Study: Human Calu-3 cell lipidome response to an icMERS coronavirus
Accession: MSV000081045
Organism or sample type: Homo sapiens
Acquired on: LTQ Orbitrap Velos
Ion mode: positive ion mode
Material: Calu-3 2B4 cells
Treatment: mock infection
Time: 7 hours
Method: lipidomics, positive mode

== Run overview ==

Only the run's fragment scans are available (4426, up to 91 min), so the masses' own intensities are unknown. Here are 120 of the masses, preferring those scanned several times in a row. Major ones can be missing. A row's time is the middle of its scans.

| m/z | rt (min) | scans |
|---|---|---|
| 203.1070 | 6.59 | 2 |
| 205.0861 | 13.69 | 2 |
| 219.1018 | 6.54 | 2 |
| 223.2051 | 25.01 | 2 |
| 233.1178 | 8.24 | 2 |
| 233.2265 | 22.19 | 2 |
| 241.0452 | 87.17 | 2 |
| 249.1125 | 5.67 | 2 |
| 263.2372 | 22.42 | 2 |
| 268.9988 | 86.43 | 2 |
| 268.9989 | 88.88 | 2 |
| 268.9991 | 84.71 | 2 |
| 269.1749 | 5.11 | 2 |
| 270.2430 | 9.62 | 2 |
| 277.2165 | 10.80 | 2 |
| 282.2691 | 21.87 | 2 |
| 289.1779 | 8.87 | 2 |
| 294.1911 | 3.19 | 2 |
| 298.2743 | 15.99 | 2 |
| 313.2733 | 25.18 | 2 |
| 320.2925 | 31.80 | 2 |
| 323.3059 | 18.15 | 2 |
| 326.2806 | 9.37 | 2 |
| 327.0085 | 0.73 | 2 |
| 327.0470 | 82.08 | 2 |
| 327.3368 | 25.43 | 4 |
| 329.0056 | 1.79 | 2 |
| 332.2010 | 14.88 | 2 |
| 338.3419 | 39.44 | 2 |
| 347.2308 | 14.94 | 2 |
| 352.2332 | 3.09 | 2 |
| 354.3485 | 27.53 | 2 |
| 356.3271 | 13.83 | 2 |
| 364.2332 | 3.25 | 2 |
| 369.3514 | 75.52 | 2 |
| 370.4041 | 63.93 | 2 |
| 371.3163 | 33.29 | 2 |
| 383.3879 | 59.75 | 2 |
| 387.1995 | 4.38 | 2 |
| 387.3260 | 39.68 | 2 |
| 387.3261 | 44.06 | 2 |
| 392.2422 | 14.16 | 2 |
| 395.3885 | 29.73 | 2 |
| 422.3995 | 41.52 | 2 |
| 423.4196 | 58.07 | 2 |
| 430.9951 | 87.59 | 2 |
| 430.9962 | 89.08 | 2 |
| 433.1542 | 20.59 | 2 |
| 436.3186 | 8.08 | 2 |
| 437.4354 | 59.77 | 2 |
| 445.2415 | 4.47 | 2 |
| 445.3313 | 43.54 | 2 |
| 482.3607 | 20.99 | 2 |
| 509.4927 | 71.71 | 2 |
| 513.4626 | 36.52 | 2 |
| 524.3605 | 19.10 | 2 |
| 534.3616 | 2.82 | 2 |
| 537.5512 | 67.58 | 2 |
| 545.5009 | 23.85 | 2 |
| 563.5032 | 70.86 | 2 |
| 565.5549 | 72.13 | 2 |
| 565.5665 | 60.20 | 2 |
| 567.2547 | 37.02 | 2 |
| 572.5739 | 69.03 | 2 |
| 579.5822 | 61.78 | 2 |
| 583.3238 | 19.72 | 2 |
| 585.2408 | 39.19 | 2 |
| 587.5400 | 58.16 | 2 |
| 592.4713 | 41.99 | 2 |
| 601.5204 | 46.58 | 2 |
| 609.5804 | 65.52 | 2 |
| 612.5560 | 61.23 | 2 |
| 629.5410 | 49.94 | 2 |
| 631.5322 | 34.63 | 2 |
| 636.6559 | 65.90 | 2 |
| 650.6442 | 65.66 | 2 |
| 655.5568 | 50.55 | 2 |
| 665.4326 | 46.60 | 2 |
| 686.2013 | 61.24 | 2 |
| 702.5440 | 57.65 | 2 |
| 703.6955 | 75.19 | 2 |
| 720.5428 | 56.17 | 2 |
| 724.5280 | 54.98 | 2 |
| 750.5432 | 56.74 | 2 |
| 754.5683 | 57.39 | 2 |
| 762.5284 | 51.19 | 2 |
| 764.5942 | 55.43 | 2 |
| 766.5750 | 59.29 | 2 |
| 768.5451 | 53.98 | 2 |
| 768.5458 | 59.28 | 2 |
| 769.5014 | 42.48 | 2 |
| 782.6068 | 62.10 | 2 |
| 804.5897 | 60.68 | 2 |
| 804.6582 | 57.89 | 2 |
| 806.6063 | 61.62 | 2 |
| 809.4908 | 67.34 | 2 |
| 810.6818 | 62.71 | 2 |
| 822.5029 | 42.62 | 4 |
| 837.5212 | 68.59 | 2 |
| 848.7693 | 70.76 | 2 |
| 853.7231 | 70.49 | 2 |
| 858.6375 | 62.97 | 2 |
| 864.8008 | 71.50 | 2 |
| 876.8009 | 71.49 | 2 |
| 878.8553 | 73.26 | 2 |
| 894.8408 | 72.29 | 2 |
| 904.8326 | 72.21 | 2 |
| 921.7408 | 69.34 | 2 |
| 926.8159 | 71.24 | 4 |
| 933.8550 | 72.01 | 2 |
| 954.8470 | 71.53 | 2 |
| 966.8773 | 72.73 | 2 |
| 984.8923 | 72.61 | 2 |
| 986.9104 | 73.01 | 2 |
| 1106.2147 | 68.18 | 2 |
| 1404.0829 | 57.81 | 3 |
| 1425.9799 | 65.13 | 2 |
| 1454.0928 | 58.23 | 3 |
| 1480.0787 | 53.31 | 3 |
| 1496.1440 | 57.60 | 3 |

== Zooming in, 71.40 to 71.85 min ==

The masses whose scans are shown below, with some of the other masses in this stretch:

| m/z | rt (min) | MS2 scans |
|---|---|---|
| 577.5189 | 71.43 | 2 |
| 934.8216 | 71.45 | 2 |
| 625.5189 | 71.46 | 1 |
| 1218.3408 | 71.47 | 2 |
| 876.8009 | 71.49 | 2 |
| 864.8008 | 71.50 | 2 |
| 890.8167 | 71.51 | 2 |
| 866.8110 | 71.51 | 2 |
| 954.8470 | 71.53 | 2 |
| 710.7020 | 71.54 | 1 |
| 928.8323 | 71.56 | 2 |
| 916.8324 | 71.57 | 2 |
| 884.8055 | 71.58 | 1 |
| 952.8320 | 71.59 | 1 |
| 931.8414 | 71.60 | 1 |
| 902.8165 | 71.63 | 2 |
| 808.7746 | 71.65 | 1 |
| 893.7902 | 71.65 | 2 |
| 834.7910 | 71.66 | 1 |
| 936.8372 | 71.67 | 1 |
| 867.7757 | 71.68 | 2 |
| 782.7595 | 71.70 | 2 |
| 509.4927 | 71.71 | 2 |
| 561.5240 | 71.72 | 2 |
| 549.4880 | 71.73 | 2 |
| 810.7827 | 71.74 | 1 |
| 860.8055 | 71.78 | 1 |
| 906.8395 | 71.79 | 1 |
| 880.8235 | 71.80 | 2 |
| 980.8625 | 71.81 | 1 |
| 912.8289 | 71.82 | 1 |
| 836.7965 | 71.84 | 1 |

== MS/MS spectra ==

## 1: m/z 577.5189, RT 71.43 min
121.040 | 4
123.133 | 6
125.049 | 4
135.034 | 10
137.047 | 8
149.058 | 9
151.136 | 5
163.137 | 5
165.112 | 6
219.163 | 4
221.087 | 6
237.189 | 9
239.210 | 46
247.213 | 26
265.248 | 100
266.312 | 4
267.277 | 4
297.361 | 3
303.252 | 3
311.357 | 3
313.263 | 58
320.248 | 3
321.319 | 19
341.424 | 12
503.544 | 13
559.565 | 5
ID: Ion formula probably C37H69O4+. This scan alone may not settle the call.

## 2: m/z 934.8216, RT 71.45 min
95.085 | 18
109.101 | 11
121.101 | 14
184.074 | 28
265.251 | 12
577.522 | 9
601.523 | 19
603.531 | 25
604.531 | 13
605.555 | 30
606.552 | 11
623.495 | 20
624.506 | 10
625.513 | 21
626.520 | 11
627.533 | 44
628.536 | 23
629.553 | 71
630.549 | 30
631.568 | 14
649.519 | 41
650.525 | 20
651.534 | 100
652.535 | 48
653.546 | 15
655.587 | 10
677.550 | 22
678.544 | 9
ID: Ion formula probably C61H108NO5+.
Peak formulas, by exact mass: 95.085 = C7H11+ | 109.101 = C8H13+ | 121.101 = C9H13+ | 601.523 = C42H67NO+• | 604.531 = C38H70NO4+ | 605.555 = C42H71NO+• | 629.553 = C41H73O4+ | 631.568 = C41H75O4+ | 649.519 = C43H69O4+ | 651.534 = C43H71O4+ | 677.550 = C45H73O4+ | 678.544 = C44H72NO4+

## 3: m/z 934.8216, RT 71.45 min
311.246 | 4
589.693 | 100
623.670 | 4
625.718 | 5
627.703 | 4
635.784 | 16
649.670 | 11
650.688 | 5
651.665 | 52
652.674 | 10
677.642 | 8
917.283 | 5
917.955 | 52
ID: Ion formula probably C61H108NO5+. This scan alone may not settle the call.

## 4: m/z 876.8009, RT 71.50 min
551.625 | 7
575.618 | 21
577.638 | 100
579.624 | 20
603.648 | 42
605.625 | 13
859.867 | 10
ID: Ion formula C55H106NO6+; adduct and structure open. This scan alone may not settle the call.

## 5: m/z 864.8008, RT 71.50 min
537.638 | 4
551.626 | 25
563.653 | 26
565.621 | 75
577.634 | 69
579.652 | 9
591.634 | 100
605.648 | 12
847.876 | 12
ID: Ion formula probably C54H106NO6+. This scan alone may not settle the call.

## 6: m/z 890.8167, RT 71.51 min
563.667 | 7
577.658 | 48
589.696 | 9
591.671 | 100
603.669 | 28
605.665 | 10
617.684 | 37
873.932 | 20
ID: Ion formula C56H108NO6+; adduct and structure open. This scan alone may not settle the call.

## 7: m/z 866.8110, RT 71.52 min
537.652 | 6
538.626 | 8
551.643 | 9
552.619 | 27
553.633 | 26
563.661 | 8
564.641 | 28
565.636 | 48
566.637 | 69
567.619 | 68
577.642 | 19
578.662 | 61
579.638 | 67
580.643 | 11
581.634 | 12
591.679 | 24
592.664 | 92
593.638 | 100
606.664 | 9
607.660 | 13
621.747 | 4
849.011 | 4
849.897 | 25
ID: Ion formula probably C54H106NO6+. What was isolated is the M+2 isotope of that ion.

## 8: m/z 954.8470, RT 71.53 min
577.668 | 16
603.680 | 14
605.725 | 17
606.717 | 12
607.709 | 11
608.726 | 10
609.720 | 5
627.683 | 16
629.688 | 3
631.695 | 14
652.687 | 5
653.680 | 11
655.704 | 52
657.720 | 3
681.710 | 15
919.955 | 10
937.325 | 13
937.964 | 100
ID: Ion formula probably C61H112NO6+.

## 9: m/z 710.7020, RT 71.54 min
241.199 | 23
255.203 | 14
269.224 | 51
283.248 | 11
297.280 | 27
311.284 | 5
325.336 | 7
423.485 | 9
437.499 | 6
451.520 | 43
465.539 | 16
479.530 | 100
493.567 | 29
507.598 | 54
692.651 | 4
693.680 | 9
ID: Ion formula probably C45H92NO4+. This scan alone may not settle the call.

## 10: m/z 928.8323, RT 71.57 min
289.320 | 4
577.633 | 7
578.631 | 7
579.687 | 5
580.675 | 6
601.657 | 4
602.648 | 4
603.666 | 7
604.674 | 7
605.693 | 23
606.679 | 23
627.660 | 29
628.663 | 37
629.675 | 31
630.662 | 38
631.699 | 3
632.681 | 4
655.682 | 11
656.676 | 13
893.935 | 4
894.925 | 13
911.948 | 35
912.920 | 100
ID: Ion formula probably C59H110NO6+.

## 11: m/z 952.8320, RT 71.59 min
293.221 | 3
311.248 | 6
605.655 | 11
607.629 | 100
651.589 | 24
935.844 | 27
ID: Ion formula probably C61H110NO6+. This scan alone may not settle the call.

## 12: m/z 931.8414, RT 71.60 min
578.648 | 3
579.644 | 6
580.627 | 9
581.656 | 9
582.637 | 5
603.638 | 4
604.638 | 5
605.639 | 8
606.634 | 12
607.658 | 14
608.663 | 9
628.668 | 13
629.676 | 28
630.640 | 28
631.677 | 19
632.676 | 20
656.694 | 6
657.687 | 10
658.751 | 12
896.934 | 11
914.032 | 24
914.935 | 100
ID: Ion formula probably C58H111N2O6+. This ion alone may not settle the call.

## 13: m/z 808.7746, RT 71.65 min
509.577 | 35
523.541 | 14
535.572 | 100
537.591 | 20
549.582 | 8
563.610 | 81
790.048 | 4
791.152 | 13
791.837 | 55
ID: Ion formula probably C51H102NO5+. This scan alone may not settle the call.

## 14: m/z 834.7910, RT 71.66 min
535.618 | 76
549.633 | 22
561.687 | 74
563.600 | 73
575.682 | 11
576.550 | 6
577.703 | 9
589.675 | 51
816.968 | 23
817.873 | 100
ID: Ion formula probably C53H104NO5+.

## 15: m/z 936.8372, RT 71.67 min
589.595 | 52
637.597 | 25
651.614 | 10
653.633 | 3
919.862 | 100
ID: Ion formula probably C61H110NO5+. This scan alone may not settle the call. Much of the strong signal is not assigned to this ion.

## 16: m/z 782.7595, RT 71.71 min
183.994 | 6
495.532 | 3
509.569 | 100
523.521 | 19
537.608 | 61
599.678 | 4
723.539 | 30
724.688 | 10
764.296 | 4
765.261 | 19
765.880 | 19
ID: Ion formula C49H100NO5+; adduct and structure open. This scan alone may not settle the call.

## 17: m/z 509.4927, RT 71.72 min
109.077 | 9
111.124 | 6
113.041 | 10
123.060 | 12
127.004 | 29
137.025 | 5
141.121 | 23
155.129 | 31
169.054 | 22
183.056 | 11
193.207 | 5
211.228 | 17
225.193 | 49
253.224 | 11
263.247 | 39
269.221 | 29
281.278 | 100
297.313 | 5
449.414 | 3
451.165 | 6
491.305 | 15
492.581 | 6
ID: Ion formula probably C33H65O3+. This scan alone may not settle the call. Much of the strong signal is not assigned to this ion.

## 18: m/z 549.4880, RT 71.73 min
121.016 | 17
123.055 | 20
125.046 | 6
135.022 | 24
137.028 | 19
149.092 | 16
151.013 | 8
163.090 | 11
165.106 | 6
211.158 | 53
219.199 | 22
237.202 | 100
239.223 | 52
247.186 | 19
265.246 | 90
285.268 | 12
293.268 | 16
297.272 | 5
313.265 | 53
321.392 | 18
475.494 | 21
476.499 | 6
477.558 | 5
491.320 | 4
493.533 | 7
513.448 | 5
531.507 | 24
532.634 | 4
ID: Ion formula C35H65O4+; adduct and structure open. This scan alone may not settle the call.

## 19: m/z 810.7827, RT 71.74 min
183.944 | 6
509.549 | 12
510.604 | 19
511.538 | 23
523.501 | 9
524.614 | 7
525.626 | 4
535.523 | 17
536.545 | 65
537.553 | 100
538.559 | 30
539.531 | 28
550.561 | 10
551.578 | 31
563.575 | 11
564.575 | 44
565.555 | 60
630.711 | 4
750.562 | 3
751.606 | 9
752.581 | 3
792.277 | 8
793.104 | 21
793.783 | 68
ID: Ion formula probably C51H102NO5+. What was isolated is the M+2 isotope of that ion.

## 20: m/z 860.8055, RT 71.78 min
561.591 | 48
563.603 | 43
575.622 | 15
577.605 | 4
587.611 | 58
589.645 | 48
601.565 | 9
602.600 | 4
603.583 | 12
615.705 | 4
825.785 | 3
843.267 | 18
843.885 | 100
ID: Ion formula probably C55H106NO5+. This scan alone may not settle the call.

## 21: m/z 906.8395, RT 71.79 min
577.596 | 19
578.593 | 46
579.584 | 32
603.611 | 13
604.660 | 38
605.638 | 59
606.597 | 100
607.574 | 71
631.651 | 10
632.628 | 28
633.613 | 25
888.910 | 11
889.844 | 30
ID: Ion formula probably C57H110NO6+. What was isolated is the M+2 isotope of that ion.

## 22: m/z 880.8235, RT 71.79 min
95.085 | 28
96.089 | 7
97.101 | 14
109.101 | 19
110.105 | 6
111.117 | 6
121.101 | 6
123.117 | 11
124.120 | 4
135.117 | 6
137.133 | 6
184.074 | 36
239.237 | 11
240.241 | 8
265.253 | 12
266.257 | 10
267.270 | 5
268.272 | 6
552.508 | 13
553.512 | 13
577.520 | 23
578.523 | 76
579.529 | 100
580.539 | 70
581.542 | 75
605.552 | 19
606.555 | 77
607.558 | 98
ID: Small ions: 137.133 C10H17+, 135.117 C10H15+, 123.117 C9H15+, 121.101 C9H13+, 111.117 C8H15+, 109.101 C8H13+, 97.101 C7H13+, 95.085 C7H11+. No formula scored well. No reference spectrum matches.

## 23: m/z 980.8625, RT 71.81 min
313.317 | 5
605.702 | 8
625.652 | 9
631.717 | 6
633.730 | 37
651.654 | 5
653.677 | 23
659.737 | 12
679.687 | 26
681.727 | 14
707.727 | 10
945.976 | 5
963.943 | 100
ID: Ion formula probably C63H114NO6+. This scan alone may not settle the call.

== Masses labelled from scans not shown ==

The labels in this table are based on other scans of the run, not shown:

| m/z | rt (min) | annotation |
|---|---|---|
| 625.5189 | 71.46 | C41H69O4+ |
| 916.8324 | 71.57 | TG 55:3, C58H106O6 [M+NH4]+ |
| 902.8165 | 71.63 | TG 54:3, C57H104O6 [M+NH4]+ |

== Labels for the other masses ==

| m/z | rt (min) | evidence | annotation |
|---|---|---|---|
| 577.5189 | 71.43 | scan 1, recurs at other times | tentatively C37H69O4+ (perhaps background, or a peak's tail) |
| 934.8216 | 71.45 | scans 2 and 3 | tentatively C61H108NO5+ |
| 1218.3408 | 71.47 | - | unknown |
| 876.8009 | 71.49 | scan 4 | probably C55H106NO6+ |
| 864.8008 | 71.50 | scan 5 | tentatively C54H106NO6+ |
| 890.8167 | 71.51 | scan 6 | probably C56H108NO6+ |
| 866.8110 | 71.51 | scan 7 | perhaps an isotope peak of C54H106NO6+ |
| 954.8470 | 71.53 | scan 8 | tentatively C61H112NO6+ |
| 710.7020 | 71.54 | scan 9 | tentatively C45H92NO4+ |
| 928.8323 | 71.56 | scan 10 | tentatively C59H110NO6+ |
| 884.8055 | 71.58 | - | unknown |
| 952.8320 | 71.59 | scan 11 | tentatively C61H110NO6+ |
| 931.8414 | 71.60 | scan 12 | tentatively C58H111N2O6+ |
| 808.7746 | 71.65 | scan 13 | tentatively C51H102NO5+ |
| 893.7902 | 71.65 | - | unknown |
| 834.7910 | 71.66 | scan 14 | tentatively C53H104NO5+ |
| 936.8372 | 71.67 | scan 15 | tentatively C61H110NO5+ (the spectrum may be mixed) |
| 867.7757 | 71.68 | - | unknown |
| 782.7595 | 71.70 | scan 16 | probably C49H100NO5+ |
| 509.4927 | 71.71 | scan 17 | tentatively C33H65O3+ (the spectrum may be mixed) |
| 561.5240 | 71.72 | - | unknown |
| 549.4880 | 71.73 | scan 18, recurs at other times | probably C35H65O4+ (perhaps background, or a peak's tail) |
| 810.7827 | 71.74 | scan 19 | perhaps an isotope peak of C51H102NO5+ |
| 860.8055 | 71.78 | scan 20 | tentatively C55H106NO5+ |
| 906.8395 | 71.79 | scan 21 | perhaps an isotope peak of C57H110NO6+ |
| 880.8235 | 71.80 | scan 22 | unknown |
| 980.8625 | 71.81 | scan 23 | tentatively C63H114NO6+ |
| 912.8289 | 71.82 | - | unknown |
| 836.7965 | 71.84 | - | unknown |